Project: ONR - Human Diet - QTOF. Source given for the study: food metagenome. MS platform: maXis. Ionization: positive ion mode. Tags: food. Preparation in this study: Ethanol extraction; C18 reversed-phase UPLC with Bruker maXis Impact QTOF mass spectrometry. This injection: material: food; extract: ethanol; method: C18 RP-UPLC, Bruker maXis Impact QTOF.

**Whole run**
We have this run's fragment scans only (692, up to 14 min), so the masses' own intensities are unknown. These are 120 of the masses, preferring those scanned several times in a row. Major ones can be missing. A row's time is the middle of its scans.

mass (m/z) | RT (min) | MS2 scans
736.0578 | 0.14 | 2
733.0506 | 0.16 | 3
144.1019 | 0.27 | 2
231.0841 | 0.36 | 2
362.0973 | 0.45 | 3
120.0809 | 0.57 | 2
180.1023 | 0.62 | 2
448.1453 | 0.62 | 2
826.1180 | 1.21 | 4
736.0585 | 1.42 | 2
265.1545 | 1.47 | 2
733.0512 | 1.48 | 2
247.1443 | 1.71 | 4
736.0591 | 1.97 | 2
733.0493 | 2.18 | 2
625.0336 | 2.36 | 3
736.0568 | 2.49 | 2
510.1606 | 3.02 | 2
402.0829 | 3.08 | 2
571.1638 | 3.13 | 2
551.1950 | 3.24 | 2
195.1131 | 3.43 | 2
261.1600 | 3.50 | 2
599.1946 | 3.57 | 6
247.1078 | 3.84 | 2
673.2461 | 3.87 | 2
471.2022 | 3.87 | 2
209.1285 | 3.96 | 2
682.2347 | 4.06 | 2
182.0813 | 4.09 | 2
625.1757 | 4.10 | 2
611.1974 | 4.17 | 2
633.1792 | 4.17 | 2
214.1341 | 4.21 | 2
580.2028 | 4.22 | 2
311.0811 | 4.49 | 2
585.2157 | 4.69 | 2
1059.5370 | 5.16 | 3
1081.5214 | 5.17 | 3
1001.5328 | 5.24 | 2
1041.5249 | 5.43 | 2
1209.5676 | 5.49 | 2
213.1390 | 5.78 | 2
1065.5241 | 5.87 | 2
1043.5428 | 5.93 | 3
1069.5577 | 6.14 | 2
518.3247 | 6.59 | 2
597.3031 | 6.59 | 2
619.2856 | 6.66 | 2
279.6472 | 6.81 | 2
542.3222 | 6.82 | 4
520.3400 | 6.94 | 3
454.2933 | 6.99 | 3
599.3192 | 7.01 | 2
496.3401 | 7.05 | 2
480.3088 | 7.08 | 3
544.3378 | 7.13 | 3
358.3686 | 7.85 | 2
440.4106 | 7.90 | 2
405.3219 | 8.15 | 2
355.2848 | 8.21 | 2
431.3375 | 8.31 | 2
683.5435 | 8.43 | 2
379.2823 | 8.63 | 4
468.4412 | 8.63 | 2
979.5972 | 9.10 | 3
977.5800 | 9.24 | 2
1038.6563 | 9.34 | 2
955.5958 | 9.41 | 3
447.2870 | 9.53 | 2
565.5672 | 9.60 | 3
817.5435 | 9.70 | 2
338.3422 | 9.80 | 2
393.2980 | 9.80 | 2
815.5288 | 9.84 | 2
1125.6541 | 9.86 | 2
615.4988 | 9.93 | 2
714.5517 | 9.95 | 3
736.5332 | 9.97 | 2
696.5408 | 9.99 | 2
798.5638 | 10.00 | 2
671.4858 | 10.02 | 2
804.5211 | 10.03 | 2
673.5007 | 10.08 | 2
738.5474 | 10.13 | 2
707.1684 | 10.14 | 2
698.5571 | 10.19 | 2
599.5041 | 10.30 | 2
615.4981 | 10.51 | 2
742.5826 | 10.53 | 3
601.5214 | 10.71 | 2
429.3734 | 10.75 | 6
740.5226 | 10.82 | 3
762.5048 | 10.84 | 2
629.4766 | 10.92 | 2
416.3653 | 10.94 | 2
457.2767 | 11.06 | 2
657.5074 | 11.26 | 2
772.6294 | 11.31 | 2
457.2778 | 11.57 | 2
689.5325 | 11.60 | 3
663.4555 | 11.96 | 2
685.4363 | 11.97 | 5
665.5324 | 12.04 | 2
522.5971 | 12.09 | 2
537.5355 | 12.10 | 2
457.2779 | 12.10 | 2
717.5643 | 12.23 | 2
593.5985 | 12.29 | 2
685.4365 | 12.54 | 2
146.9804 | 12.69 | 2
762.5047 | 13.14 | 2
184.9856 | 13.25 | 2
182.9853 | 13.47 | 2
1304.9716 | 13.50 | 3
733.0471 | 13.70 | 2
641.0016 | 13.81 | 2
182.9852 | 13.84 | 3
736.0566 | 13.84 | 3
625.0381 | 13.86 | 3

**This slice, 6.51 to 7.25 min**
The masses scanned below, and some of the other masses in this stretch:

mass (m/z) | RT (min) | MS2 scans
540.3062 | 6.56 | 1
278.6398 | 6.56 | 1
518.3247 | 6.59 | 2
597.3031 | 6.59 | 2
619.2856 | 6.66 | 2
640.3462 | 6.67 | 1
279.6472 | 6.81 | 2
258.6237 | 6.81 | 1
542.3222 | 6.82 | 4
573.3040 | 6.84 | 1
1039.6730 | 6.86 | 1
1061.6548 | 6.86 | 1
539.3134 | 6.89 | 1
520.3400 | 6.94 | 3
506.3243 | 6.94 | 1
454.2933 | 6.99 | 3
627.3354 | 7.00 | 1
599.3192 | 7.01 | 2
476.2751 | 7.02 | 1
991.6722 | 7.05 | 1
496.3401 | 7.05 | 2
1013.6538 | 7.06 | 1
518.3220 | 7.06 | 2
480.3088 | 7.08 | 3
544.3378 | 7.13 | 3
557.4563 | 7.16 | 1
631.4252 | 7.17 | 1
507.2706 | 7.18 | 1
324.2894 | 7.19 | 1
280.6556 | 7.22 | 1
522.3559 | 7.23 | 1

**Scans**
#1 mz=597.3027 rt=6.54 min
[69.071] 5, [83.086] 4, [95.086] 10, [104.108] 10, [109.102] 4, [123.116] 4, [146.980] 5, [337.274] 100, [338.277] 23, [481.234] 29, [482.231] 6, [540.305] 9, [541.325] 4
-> A weak lead: LPI 18:2, C27H49O12P, [M+H]+. (p = 0.53).
Assigned peaks:
- 481.234 = C25H38O7P+
- 337.274 = C21H37O3+
- 109.102 = C8H13+
- 95.086 = C7H11+
- 83.086 = C6H11+
- 69.071 = C5H9+

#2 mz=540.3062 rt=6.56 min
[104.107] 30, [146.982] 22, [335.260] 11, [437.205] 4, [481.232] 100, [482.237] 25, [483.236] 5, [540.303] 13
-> The ion is C26H48NNaO7P+.

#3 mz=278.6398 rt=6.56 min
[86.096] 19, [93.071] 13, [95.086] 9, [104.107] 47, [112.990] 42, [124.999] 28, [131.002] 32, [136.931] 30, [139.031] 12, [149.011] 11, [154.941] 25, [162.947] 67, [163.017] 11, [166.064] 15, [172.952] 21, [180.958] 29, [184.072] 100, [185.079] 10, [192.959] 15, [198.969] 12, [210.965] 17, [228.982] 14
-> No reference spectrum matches. No formula scored well.

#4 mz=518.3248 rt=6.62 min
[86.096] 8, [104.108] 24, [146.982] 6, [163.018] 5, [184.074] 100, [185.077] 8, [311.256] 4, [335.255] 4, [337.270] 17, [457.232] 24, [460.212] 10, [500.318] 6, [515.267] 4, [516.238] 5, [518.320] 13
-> C26H49NO7P+; most likely C26H48NO7P as [M+H]+. No structure assigned. (p = 0.79). Class: Glycerophospholipids. This scan alone may not settle the call.
Assigned peaks:
- 184.074 = C5H15NO4P+
- 104.108 = C5H14NO+
- 86.096 = C5H12N+

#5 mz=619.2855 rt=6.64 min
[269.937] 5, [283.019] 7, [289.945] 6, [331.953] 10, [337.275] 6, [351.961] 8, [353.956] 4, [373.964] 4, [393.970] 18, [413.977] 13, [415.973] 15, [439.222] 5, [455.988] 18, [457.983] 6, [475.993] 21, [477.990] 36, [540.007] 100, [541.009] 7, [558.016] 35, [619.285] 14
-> Elutes with scan 1, and together they fit one molecule, C27H49O12P, as [M+H]+ there and [M+Na]+ here. That would make the ion C27H49NaO12P+.

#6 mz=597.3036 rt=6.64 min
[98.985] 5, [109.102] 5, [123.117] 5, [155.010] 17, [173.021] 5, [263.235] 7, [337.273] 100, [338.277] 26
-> A weak lead: LPI 18:2, C27H49O12P, [M+H]+. (p = 0.67).
Assigned peaks:
- 337.273 = C21H37O3+
- 173.021 = C3H10O6P+
- 155.010 = C3H8O5P+
- 123.117 = C9H15+
- 109.102 = C8H13+
- 98.985 = H4O4P+

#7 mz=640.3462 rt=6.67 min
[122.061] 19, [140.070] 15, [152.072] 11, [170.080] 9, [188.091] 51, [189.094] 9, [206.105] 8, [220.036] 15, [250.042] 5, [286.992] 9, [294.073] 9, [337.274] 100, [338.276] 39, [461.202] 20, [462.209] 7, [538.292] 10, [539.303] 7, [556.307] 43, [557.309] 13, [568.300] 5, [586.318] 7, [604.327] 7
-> C29H55NO12P+; most likely C29H54NO12P as [M+H]+. No structure assigned.

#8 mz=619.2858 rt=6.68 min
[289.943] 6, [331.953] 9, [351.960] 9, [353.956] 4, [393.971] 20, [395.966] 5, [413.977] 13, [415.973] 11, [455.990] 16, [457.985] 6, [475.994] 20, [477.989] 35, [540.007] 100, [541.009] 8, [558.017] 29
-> Appears at about the same time as scan 1, and together they fit one molecule, C27H49O12P, as [M+H]+ there and [M+Na]+ here. So this ion is probably C27H49NaO12P+.

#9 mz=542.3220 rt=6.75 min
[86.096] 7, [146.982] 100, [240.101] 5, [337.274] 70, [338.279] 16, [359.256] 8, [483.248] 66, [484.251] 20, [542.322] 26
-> C26H50NNaO7P+; most likely C26H50NO7P as [M+Na]+. No structure assigned. (p = 1.00). Class: Glycerophospholipids.
Assigned peaks:
- 542.322 = C26H50NNaO7P+ (precursor)
- 483.248 = C23H41NaO7P+
- 359.256 = C21H36NaO3+
- 337.274 = C21H37O3+
- 146.982 = C2H5NaO4P+
- 86.096 = C5H12N+

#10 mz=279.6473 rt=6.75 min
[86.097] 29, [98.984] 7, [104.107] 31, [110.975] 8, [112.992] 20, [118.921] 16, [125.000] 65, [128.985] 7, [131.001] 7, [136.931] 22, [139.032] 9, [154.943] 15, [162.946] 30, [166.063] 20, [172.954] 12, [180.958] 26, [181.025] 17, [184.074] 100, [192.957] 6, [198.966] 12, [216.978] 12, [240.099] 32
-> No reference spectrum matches. No formula scored well.

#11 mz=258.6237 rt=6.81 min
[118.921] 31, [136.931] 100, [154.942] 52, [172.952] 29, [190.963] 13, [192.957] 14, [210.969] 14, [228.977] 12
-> Reads as inorganic or metal-containing ion. (p = 0.80)

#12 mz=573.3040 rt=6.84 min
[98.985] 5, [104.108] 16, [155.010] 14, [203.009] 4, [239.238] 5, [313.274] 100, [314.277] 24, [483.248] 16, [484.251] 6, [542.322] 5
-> Probably LPI 16:0, C25H49O12P, as [M+H]+. (p = 0.87).
Assigned peaks:
- 313.274 = C19H37O3+
- 239.238 = C16H31O+
- 155.010 = C3H8O5P+
- 98.985 = H4O4P+

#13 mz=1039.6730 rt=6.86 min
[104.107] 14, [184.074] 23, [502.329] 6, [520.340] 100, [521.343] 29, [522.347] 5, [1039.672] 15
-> Appears at about the same time as scan 9, and the two masses fit one molecule, C26H50NO7P, as [M+Na]+ there and [2M+H]+ here. The ion is then C52H101N2O14P2+.

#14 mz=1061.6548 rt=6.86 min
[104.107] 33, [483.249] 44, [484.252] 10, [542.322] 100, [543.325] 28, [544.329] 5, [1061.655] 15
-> Appears at about the same time as scan 9, and together they fit one molecule, C26H50NO7P, as [M+Na]+ there and [2M+Na]+ here. The ion is then C52H100N2NaO14P2+.

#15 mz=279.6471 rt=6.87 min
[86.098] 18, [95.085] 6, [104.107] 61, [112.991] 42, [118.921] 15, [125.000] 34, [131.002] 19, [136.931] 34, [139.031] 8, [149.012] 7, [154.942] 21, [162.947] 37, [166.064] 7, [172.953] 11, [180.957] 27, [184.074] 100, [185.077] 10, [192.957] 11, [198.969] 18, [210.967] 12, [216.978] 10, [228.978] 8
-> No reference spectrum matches. No formula scored well.

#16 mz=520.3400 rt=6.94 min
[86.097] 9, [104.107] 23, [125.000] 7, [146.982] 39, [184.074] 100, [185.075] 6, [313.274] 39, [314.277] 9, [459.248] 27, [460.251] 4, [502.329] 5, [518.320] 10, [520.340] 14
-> A weak lead: LPC 18:2, C26H50NO7P, [M+H]+. (p = 0.54).
Assigned peaks:
- 520.340 = C26H51NO7P+ (precursor)
- 502.329 = C26H49NO6P+
- 313.274 = C19H37O3+
- 184.074 = C5H15NO4P+
- 125.000 = C2H6O4P+
- 104.107 = C5H14NO+
- 86.097 = C5H12N+

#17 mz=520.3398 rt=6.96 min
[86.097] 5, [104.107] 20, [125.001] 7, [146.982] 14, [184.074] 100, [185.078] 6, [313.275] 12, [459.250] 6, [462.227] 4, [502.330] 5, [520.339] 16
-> A weak lead: LPC 18:2, C26H50NO7P, [M+H]+. (p = 0.54).
Assigned peaks:
- 520.339 = C26H51NO7P+ (precursor)
- 502.330 = C26H49NO6P+
- 313.275 = C19H37O3+
- 184.074 = C5H15NO4P+
- 125.001 = C2H6O4P+
- 104.107 = C5H14NO+
- 86.097 = C5H12N+

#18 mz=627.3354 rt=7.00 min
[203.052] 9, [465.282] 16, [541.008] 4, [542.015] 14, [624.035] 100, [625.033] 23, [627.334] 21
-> Tentative composition C30H52NaO12+. This scan alone may not settle the call. Much of the strong signal is not assigned to this ion.

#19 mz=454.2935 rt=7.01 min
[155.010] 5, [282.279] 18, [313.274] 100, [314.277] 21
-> Fragments are those of a lysophosphatidylethanolamine. Mass fits LPE 16:0, C21H44NO7P, as [M+H]+.
Assigned peaks:
- 313.274 = C19H37O3+
- 282.279 = C18H36NO+
- 155.010 = C3H8O5P+

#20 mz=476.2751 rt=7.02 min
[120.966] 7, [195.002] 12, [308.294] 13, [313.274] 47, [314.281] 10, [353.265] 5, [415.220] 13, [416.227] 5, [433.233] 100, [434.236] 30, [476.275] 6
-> Elutes with scan 19, and the two masses fit one molecule, C21H44NO7P, as [M+H]+ there and [M+Na]+ here. A weak lead: LPE 16:0, C21H44NO7P, [M+Na]+. (p = 0.60).
Assigned peaks:
- 476.275 = C21H44NNaO7P+ (precursor)
- 433.233 = C19H39NaO7P+
- 313.274 = C19H37O3+

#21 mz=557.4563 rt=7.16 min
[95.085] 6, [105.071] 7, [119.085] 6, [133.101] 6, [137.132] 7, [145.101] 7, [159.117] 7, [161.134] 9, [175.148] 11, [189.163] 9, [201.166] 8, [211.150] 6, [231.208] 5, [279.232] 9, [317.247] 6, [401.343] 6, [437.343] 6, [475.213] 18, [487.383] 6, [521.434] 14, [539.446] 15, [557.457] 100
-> Tentative composition C36H61O4+. (p = 0.80).
Assigned peaks:
- 557.457 = C36H61O4+ (precursor)
- 539.446 = C36H59O3+
- 401.343 = C27H45O2+
- 279.232 = C18H31O2+
- 189.163 = C14H21+
- 175.148 = C13H19+
- 161.134 = C12H17+
- 159.117 = C12H15+
- 145.101 = C11H13+
- 137.132 = C10H17+
- 133.101 = C10H13+
- 119.085 = C9H11+
- 105.071 = C8H9+
- 95.085 = C7H11+

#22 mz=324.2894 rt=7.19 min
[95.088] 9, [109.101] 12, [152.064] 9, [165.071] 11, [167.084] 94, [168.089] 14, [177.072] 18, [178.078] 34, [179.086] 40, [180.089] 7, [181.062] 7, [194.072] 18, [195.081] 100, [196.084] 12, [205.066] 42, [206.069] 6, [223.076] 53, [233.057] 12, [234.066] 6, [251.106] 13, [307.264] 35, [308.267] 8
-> C20H38NO2+; most likely C20H34O2 as [M+NH4]+. No structure assigned. Much of the strong signal is not assigned to this ion.

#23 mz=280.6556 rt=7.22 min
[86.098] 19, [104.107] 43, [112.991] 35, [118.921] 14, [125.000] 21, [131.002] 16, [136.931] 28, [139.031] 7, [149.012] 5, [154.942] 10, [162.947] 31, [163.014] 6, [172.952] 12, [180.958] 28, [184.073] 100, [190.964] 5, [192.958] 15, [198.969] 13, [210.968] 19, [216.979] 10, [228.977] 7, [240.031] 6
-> Reads as inorganic or metal-containing ion. (p = 0.80)

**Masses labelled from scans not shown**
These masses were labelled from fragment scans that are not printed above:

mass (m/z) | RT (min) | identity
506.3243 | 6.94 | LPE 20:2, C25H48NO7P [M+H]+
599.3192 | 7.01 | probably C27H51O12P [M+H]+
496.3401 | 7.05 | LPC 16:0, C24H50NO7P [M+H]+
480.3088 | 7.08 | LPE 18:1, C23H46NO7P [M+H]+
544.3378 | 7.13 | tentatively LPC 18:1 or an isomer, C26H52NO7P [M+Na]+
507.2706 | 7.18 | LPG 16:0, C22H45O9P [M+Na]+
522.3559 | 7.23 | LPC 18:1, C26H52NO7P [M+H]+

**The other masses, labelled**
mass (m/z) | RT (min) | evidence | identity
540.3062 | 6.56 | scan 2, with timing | probably [M+Na]+ of the molecule that gives 518.3247 (C26H48NO7P)
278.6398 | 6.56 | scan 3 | unknown
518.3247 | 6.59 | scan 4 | probably C26H48NO7P [M+H]+
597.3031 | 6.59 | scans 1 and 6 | tentatively LPI 18:2, C27H49O12P [M+H]+
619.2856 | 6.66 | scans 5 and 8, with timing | probably [M+Na]+ of the molecule that gives 597.3031 (tentatively LPI 18:2)
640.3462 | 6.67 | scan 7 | probably C29H54NO12P [M+H]+
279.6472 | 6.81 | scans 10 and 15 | unknown
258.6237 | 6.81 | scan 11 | probably an inorganic or metal-containing ion
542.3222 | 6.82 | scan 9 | probably C26H50NO7P [M+Na]+
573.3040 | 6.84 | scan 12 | likely LPI 16:0, C25H49O12P [M+H]+
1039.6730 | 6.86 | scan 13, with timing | probably [2M+H]+ of the molecule that gives 520.3400 (tentatively LPC 18:2)
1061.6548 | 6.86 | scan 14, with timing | probably [2M+Na]+ of the molecule that gives 520.3400 (tentatively LPC 18:2)
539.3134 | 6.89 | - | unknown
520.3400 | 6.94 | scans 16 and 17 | tentatively LPC 18:2, C26H50NO7P [M+H]+
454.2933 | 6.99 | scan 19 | LPE 16:0, C21H44NO7P [M+H]+
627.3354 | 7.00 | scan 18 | tentatively C30H52NaO12+ (the spectrum may be mixed)
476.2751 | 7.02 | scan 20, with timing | probably [M+Na]+ of the molecule that gives 454.2933 (LPE 16:0)
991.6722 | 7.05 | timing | probably [2M+H]+ of the molecule that gives 496.3401 (LPC 16:0)
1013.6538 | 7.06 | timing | probably [2M+Na]+ of the molecule that gives 496.3401 (LPC 16:0)
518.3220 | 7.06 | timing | probably [M+Na]+ of the molecule that gives 496.3401 (LPC 16:0)
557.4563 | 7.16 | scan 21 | tentatively C36H61O4+
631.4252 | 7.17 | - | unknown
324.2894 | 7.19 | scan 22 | probably C20H34O2 [M+NH4]+ (the spectrum may be mixed)
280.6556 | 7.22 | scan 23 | probably an inorganic or metal-containing ion

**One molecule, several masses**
- At 6.59 min, 2 masses probably come from one molecule, C26H48NO7P: 518.3247 [M+H]+ and 540.3062 [M+Na]+.
- At 6.59 min, 2 masses probably come from one molecule, tentatively LPI 18:2 (C27H49O12P): 597.3031 [M+H]+ and 619.2856 [M+Na]+.
- At 6.94 min, 3 masses probably come from one molecule, tentatively LPC 18:2 (C26H50NO7P): 520.3400 [M+H]+, 1039.6730 [2M+H]+ and 1061.6548 [2M+Na]+.
- At 6.99 min, 2 masses probably come from one molecule, LPE 16:0 (C21H44NO7P): 454.2933 [M+H]+ and 476.2751 [M+Na]+.
- At 7.05 min, 4 masses probably come from one molecule, LPC 16:0 (C24H50NO7P): 496.3401 [M+H]+, 518.3220 [M+Na]+, 991.6722 [2M+H]+ and 1013.6538 [2M+Na]+.